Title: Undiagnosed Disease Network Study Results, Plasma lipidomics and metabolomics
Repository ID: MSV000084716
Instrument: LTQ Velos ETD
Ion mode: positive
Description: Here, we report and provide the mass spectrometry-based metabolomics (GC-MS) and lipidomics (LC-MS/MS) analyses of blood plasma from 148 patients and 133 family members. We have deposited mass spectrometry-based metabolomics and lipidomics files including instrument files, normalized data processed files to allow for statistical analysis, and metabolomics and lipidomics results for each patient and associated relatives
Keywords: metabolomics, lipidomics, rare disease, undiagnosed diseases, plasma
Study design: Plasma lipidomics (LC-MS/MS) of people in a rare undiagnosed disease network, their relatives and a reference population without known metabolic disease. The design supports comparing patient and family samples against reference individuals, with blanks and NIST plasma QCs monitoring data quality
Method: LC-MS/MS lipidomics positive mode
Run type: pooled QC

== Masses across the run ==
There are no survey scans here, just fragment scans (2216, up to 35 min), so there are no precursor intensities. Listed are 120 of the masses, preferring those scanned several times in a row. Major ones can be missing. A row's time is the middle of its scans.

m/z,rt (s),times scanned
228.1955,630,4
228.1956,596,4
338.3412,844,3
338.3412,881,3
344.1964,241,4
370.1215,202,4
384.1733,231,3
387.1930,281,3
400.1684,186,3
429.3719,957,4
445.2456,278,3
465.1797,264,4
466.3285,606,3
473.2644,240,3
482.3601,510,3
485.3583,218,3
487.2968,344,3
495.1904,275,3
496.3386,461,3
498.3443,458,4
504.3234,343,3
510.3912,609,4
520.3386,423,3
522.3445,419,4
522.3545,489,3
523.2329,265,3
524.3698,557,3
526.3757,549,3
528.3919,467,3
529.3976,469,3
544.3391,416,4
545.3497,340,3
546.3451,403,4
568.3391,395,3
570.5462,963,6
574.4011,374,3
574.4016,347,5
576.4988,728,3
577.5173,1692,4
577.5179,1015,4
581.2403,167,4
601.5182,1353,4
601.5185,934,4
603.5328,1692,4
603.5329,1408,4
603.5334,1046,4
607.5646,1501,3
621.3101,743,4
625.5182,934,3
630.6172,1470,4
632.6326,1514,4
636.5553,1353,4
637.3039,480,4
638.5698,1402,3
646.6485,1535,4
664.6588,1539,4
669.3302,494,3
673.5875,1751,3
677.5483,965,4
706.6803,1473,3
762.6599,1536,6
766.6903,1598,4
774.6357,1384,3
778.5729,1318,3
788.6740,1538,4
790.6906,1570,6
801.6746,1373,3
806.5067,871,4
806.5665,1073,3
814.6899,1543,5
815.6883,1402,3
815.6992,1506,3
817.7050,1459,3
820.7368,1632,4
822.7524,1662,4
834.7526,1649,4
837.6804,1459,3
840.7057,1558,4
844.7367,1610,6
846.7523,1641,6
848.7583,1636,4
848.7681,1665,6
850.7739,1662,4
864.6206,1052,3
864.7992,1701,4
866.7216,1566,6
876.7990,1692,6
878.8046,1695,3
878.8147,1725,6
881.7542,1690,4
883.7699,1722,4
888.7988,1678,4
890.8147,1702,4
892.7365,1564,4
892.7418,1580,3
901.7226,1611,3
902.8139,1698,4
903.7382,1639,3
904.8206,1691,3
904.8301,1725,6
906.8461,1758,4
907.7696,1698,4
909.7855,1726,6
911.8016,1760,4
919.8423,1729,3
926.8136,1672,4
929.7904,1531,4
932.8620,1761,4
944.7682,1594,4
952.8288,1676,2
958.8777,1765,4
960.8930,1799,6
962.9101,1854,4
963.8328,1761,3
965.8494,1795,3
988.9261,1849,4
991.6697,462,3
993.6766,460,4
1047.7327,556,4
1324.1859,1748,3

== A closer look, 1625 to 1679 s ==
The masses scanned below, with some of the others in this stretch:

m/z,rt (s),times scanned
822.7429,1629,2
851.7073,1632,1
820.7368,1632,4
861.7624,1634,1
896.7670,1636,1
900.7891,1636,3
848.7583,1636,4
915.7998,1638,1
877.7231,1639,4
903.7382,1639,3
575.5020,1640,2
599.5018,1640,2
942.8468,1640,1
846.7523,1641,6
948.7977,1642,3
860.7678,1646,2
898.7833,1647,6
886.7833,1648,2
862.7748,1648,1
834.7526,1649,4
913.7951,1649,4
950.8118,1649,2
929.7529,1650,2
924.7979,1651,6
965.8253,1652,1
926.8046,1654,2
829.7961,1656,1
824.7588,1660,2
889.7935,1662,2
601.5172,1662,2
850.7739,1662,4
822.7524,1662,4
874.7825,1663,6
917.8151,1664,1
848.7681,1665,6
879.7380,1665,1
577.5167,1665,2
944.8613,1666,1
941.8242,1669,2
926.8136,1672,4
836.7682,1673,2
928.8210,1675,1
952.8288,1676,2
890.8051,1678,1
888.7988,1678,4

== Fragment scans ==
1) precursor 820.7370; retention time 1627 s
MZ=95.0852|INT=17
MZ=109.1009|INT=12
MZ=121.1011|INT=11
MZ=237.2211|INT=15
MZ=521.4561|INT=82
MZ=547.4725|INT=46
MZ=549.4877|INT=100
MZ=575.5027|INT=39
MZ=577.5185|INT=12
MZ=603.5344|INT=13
[M+NH4]+ of TG 48:2, C51H94O6 (rule-based lipid annotation).
Fragment ions:
95.0852 C7H11+
109.1009 C8H13+
121.1011 C9H13+
237.2211 C16H29O+
521.4561 C33H61O4+
547.4725 C35H63O4+
549.4877 C35H65O4+
575.5027 C37H67O4+
577.5185 C37H69O4+
603.5344 C39H71O4+

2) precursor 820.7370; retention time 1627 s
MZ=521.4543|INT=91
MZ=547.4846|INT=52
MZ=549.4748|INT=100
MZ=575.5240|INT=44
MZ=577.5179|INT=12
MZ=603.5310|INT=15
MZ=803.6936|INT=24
The ion is C51H98NO6+. Class: Glycerolipids.
Fragment ions:
521.4543 C33H61O4+
549.4748 C34H63NO4+•
575.5240 C34H71O6+
577.5179 C37H69O4+

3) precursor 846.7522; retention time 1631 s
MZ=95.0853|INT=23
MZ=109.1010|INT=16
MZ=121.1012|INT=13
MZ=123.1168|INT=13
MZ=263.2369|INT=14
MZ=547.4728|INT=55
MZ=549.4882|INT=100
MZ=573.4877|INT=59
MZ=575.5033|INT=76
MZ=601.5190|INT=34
[M+NH4]+ of TG 50:3, C53H96O6 (rule-based lipid annotation). Sum composition; the individual chains are not resolved.
Fragment ions:
95.0853 C7H11+
109.1010 C8H13+
121.1012 C9H13+
123.1168 C9H15+
263.2369 C18H31O+
547.4728 C35H63O4+
549.4882 C35H65O4+
573.4877 C37H65O4+
575.5033 C37H67O4+
601.5190 C39H69O4+

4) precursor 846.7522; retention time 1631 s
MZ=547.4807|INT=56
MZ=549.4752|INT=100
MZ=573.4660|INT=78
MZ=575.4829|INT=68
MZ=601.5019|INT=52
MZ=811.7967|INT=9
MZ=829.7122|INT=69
Tentative composition C53H100NO6+.

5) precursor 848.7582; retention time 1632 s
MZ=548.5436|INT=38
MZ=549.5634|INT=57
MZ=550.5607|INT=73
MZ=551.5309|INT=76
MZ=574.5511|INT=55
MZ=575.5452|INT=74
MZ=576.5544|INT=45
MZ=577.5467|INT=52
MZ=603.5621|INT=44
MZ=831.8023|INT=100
The ion is C53H100NO6+. What was isolated is the M+2 isotope of that ion.

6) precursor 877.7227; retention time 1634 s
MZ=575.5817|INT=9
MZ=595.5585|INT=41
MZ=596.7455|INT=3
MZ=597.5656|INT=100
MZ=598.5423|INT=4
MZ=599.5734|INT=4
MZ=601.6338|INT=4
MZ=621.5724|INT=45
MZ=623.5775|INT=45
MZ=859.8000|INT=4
The ion is C55H98NaO6+. This scan alone may not settle the call.

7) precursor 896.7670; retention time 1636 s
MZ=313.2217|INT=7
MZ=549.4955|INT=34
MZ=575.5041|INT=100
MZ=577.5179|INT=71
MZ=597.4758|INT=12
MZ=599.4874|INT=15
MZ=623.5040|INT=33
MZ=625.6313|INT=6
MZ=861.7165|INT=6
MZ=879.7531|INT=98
Ion C57H102NO6+, likely [M+NH4]+ of C57H98O6; structure open. Class: Glycerolipids.
Fragment ions:
575.5041 C37H67O4+
577.5179 C37H69O4+
597.4758 C38H63NO4+•
623.5040 C41H67O4+

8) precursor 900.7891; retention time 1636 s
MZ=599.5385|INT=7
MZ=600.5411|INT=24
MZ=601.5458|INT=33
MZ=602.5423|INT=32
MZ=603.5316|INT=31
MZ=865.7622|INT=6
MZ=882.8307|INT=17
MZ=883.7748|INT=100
Tentative composition C57H104NO6+. What was isolated is the M+2 isotope of that ion.

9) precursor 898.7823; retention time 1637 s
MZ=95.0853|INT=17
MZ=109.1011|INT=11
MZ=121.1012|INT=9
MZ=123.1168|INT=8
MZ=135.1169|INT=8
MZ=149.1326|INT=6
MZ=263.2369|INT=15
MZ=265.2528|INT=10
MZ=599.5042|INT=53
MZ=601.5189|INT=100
Lipid: TG 54:5 (C57H100O6, [M+NH4]+). Only the total of carbons and double bonds is known.
Fragment ions:
95.0853 C7H11+
109.1011 C8H13+
121.1012 C9H13+
123.1168 C9H15+
135.1169 C10H15+
149.1326 C11H17+
263.2369 C18H31O+
265.2528 C18H33O+
599.5042 C39H67O4+
601.5189 C39H69O4+

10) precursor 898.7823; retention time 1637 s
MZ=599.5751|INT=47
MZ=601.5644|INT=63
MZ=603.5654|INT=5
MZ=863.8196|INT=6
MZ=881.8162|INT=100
The ion is C57H104NO6+. Class: Glycerolipids. This scan alone may not settle the call.
Fragment ions:
599.5751 C41H75O2+

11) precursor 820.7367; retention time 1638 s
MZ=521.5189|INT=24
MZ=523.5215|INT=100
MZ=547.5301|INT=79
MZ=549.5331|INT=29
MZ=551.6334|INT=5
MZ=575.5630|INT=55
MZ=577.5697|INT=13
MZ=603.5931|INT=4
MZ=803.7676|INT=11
The ion is C51H98NO6+. This scan alone may not settle the call.

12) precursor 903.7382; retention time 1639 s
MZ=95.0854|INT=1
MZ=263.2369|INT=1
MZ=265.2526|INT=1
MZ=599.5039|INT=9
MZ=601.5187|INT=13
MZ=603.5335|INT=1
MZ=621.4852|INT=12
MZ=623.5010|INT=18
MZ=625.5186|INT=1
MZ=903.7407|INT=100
Ion C57H100NaO6+, likely [M+Na]+ of C57H100O6; structure open. Class: Glycerolipids.
Fragment ions:
95.0854 C7H11+
263.2369 C18H31O+
265.2526 C18H33O+
599.5039 C39H67O4+
601.5187 C39H69O4+
625.5186 C41H69O4+
903.7407 C57H100NaO6+ (precursor)

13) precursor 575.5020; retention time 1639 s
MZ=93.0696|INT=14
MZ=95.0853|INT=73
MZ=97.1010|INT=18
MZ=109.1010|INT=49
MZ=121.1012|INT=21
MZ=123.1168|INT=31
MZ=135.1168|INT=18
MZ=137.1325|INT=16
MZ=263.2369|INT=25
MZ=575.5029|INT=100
The ion is C37H67O4+. Class: Glycerolipids.
Fragment ions:
93.0696 C7H9+
95.0853 C7H11+
97.1010 C7H13+
109.1010 C8H13+
121.1012 C9H13+
123.1168 C9H15+
135.1168 C10H15+
137.1325 C10H17+
263.2369 C18H31O+
575.5029 C37H67O4+ (precursor)

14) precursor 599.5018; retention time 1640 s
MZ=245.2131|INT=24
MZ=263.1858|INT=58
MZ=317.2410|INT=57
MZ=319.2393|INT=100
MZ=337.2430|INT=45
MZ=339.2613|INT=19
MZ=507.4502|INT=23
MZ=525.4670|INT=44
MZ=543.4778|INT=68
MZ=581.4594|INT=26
Tentative composition C39H67O4+.

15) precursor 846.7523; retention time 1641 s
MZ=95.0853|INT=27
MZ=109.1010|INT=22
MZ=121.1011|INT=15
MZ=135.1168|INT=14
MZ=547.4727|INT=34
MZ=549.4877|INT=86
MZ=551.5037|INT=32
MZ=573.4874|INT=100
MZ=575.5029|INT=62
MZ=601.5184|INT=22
Lipid: TG 50:3 (C53H96O6, [M+NH4]+). Sum composition; the individual chains are not resolved.
Fragment ions:
95.0853 C7H11+
109.1010 C8H13+
121.1011 C9H13+
135.1168 C10H15+
547.4727 C35H63O4+
549.4877 C35H65O4+
551.5037 C35H67O4+
573.4874 C37H65O4+
575.5029 C37H67O4+
601.5184 C39H69O4+

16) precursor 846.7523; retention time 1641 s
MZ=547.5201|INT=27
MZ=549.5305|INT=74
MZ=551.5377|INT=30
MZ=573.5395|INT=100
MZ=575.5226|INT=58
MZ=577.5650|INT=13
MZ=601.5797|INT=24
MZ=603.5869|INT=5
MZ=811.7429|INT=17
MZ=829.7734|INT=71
The ion is C53H100NO6+. This scan alone may not settle the call.

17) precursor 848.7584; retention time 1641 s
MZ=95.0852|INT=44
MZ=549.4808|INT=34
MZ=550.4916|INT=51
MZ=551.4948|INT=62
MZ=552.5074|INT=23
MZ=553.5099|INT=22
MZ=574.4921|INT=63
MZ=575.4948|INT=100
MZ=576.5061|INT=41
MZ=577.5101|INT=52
The ion is C53H100NO6+. What was isolated is the M+2 isotope of that ion.

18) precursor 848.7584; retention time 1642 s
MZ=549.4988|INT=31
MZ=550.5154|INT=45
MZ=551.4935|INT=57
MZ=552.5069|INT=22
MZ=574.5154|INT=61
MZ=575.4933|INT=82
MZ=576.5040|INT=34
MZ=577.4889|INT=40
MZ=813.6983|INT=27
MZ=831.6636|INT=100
The ion is C53H100NO6+. What was isolated is the M+2 isotope of that ion.

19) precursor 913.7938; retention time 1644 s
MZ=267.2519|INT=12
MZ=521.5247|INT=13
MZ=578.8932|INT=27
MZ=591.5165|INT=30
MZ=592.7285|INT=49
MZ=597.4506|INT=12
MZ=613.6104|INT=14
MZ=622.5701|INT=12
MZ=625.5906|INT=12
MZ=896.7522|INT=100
Tentative composition C57H105N2O6+. This ion alone may not settle the call.

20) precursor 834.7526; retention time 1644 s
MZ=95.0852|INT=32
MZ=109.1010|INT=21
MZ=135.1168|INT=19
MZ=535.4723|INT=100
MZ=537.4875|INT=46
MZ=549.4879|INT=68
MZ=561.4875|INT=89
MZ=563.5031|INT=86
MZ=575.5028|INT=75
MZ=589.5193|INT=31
[M+NH4]+ of TG 49:2, C52H96O6 (rule-based lipid annotation).
Fragment ions:
95.0852 C7H11+
109.1010 C8H13+
135.1168 C10H15+
535.4723 C34H63O4+
537.4875 C34H65O4+
549.4879 C35H65O4+
561.4875 C36H65O4+
563.5031 C36H67O4+
575.5028 C37H67O4+
589.5193 C38H69O4+

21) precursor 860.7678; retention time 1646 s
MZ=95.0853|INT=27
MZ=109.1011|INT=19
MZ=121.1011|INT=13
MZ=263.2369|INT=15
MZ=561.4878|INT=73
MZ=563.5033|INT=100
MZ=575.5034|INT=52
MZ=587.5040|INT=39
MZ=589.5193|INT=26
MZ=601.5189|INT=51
Level 3: TG 51:3 | C54H98O6 | [M+NH4]+.
Fragment ions:
95.0853 C7H11+
109.1011 C8H13+
121.1011 C9H13+
263.2369 C18H31O+
561.4878 C36H65O4+
563.5033 C36H67O4+
575.5034 C37H67O4+
587.5040 C38H67O4+
589.5193 C38H69O4+
601.5189 C39H69O4+

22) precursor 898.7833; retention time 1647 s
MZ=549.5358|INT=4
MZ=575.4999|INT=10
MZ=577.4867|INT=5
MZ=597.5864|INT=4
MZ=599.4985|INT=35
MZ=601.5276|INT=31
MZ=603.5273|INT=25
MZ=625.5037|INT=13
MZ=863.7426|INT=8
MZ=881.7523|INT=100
Tentative composition C57H104NO6+.

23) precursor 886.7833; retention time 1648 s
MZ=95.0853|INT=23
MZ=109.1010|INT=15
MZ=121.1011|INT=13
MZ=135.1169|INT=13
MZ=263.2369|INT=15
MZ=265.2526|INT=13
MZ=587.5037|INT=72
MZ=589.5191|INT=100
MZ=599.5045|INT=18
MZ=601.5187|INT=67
[M+NH4]+ of TG 53:4, C56H100O6 (rule-based lipid annotation).
Fragment ions:
95.0853 C7H11+
109.1010 C8H13+
121.1011 C9H13+
135.1169 C10H15+
263.2369 C18H31O+
265.2526 C18H33O+
587.5037 C38H67O4+
589.5191 C38H69O4+
599.5045 C39H67O4+
601.5187 C39H69O4+

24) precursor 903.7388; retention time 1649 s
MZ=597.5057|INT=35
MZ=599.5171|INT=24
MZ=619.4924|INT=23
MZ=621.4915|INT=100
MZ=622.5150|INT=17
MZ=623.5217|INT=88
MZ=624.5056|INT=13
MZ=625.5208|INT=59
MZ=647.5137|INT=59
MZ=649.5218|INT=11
The ion is C57H100NaO6+. Class: Glycerolipids. This scan alone may not settle the call.
Fragment ions:
597.5057 C34H70NaO6+
599.5171 C41H68NaO+
623.5217 C36H72NaO6+
625.5208 C41H69O4+

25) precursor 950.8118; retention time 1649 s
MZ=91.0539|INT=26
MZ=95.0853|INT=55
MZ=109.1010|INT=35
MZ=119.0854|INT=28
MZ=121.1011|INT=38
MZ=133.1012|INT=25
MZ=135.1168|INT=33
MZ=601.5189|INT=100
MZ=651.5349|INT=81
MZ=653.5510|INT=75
triacylglycerol; TG 58:7; C61H104O6; [M+NH4]+. Sum composition; the individual chains are not resolved.
Fragment ions:
91.0539 C7H7+
95.0853 C7H11+
109.1010 C8H13+
119.0854 C9H11+
121.1011 C9H13+
133.1012 C10H13+
135.1168 C10H15+
601.5189 C39H69O4+
651.5349 C43H71O4+
653.5510 C43H73O4+

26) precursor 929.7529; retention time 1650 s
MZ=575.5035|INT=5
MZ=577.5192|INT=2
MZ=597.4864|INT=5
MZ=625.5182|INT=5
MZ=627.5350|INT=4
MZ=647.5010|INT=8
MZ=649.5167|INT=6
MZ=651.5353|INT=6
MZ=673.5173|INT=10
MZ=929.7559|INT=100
Tentative composition C59H102NaO6+.
Fragment ions:
575.5035 C37H67O4+
577.5192 C37H69O4+
627.5350 C41H71O4+
651.5353 C43H71O4+
673.5173 C43H70NaO4+
929.7559 C59H102NaO6+ (precursor)

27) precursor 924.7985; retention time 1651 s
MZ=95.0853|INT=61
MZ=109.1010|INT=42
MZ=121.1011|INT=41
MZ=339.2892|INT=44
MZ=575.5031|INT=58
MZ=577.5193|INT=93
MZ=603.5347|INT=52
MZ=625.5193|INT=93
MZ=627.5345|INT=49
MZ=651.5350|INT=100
Lipid: TG 56:6 (C59H102O6, [M+NH4]+).
Fragment ions:
95.0853 C7H11+
109.1010 C8H13+
121.1011 C9H13+
339.2892 C21H39O3+
575.5031 C37H67O4+
577.5193 C37H69O4+
603.5347 C39H71O4+
625.5193 C41H69O4+
627.5345 C41H71O4+
651.5350 C43H71O4+

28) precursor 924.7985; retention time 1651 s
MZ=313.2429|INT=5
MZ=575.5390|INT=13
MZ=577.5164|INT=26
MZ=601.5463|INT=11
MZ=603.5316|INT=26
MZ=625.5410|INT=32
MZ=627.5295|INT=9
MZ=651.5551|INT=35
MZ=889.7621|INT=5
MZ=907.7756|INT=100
Ion C59H106NO6+, likely [M+NH4]+ of C59H102O6; structure open. Class: Glycerolipids.
Fragment ions:
575.5390 C38H71O3+
625.5410 C38H73O6+
651.5551 C40H75O6+
889.7621 C59H101O5+
907.7756 C59H103O6+

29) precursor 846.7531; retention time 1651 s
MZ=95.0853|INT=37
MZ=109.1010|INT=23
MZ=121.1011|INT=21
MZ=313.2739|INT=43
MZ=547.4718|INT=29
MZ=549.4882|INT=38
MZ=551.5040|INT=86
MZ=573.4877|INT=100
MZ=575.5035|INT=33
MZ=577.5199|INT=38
Lipid: TG 50:3 (C53H96O6, [M+NH4]+).
Fragment ions:
95.0853 C7H11+
109.1010 C8H13+
121.1011 C9H13+
313.2739 C19H37O3+
547.4718 C35H63O4+
549.4882 C35H65O4+
551.5040 C35H67O4+
573.4877 C37H65O4+
575.5035 C37H67O4+
577.5199 C37H69O4+

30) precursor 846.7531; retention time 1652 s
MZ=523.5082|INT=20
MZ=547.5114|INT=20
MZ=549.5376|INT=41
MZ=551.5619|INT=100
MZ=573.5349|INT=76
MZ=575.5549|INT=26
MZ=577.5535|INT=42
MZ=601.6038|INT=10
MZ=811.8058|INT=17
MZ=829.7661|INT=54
Tentative composition C53H100NO6+.

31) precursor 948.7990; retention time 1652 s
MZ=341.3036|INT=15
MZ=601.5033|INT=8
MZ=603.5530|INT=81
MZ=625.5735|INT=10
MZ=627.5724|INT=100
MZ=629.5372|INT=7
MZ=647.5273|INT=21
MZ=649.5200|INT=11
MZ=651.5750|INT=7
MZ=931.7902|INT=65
The ion is C61H106NO6+. Class: Glycerolipids. This scan alone may not settle the call.
Fragment ions:
341.3036 C21H41O3+
627.5724 C42H75O3+
647.5273 C43H69NO3+•
649.5200 C43H69O4+

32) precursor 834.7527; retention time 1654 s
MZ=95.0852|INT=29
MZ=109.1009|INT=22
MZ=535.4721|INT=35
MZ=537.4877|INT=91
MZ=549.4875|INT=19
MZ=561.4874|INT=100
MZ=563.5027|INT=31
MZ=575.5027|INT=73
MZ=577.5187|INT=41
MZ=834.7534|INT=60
Lipid: TG 49:2 (C52H96O6, [M+NH4]+).
Fragment ions:
95.0852 C7H11+
109.1009 C8H13+
535.4721 C34H63O4+
537.4877 C34H65O4+
549.4875 C35H65O4+
561.4874 C36H65O4+
563.5027 C36H67O4+
575.5027 C37H67O4+
577.5187 C37H69O4+
834.7534 C52H100NO6+ (precursor)

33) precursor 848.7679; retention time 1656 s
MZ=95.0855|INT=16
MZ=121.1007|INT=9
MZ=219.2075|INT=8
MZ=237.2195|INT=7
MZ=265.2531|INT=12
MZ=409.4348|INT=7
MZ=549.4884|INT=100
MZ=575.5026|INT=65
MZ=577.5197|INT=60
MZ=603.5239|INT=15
Lipid: TG 50:2 (C53H98O6, [M+NH4]+). Only the total of carbons and double bonds is known.
Fragment ions:
95.0855 C7H11+
121.1007 C9H13+
265.2531 C18H33O+
549.4884 C35H65O4+
575.5026 C37H67O4+
577.5197 C37H69O4+

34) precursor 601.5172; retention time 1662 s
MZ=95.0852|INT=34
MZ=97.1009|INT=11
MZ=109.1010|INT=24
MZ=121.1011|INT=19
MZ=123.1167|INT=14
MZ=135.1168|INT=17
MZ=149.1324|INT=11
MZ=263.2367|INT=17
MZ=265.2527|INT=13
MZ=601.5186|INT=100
Tentative composition C39H69O4+.
Fragment ions:
95.0852 C7H11+
97.1009 C7H13+
109.1010 C8H13+
121.1011 C9H13+
123.1167 C9H15+
135.1168 C10H15+
149.1324 C11H17+
263.2367 C18H31O+
265.2527 C18H33O+
601.5186 C39H69O4+ (precursor)

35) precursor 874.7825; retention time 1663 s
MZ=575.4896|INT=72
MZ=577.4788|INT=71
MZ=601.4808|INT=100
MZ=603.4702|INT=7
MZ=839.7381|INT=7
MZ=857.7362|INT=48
The ion is C55H104NO6+. This scan alone may not settle the call. Much of the strong signal is not assigned to this ion.

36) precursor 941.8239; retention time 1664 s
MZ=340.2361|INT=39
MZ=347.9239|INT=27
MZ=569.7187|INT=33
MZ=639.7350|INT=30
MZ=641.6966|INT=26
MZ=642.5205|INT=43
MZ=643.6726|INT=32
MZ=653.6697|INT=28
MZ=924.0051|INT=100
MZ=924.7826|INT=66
Tentative composition C59H109N2O6+. This ion alone may not settle the call.

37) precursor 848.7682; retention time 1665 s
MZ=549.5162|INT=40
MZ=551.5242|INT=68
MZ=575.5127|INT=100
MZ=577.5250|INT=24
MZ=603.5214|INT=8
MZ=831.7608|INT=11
The ion is C53H102NO6+.

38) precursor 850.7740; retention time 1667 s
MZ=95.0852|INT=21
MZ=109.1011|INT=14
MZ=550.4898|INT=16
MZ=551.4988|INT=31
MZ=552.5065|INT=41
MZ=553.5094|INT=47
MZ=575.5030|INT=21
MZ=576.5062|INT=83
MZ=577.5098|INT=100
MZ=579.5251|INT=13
The ion is C53H102NO6+. What was isolated is the M+2 isotope of that ion.

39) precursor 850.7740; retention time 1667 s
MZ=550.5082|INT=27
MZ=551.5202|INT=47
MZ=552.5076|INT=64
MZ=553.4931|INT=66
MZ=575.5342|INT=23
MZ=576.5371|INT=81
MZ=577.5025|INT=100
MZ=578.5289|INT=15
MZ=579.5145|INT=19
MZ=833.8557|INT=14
The ion is C53H102NO6+. What was isolated is the M+2 isotope of that ion.

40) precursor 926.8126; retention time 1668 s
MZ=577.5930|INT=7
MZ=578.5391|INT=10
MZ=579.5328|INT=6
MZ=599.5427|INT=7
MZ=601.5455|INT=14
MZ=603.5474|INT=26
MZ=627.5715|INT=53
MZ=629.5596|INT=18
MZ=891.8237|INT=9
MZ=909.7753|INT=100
Tentative composition C59H108NO6+. This scan alone may not settle the call.

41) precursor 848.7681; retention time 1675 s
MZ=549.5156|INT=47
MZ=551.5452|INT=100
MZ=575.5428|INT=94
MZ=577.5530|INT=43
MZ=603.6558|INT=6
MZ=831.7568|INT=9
The ion is C53H102NO6+. This scan alone may not settle the call.

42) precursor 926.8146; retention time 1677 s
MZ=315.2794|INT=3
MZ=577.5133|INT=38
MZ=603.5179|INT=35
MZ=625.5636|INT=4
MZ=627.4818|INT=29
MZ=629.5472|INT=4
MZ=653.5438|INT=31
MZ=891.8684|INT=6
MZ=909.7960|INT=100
The ion is C59H108NO6+.

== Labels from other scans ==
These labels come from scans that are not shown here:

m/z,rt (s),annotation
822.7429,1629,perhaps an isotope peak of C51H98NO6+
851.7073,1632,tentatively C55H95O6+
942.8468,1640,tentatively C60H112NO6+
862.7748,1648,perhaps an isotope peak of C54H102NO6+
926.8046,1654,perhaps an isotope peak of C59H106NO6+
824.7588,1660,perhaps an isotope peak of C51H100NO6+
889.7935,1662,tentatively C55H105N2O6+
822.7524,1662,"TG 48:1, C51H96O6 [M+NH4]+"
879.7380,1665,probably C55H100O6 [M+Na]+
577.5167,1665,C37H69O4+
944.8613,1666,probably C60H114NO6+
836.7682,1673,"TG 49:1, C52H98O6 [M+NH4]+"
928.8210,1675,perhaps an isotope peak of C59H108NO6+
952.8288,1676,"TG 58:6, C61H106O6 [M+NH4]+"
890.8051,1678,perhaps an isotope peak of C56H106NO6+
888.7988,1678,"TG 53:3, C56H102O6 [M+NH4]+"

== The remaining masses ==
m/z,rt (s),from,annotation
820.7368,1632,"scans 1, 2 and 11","TG 48:2, C51H94O6 [M+NH4]+"
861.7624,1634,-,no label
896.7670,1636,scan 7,probably C57H98O6 [M+NH4]+
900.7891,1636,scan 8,perhaps an isotope peak of C57H104NO6+
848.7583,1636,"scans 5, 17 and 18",perhaps an isotope peak of C53H100NO6+
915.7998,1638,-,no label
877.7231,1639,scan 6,probably C55H98NaO6+
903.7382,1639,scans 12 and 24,probably C57H100O6 [M+Na]+
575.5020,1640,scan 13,C37H67O4+
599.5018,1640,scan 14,tentatively C39H67O4+
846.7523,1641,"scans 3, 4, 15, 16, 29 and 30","TG 50:3, C53H96O6 [M+NH4]+"
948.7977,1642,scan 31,probably C61H106NO6+
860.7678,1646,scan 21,"TG 51:3, C54H98O6 [M+NH4]+"
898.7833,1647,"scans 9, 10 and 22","TG 54:5, C57H100O6 [M+NH4]+"
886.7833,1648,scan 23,"TG 53:4, C56H100O6 [M+NH4]+"
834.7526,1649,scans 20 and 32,"TG 49:2, C52H96O6 [M+NH4]+"
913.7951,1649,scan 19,tentatively C57H105N2O6+
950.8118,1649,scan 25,"TG 58:7, C61H104O6 [M+NH4]+"
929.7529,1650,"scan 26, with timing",probably [M+Na]+ of the molecule that gives 924.7979 (TG 56:6)
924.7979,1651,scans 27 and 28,"TG 56:6, C59H102O6 [M+NH4]+"
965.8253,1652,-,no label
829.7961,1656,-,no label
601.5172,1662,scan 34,tentatively C39H69O4+
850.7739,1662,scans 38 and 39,perhaps an isotope peak of C53H102NO6+
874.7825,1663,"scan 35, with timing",probably [M+NH4]+ of the molecule that gives 879.7380 (C55H100O6)
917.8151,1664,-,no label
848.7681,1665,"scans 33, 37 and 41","TG 50:2, C53H98O6 [M+NH4]+"
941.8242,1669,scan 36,tentatively C59H109N2O6+
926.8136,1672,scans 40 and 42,tentatively C59H108NO6+

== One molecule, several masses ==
- At 1651 s, 2 masses probably come from one molecule, TG 56:6 (C59H102O6): 924.7979 [M+NH4]+ and 929.7529 [M+Na]+.
- At 1665 s, 2 masses probably come from one molecule, C55H100O6: 879.7380 [M+Na]+ and 874.7825 [M+NH4]+.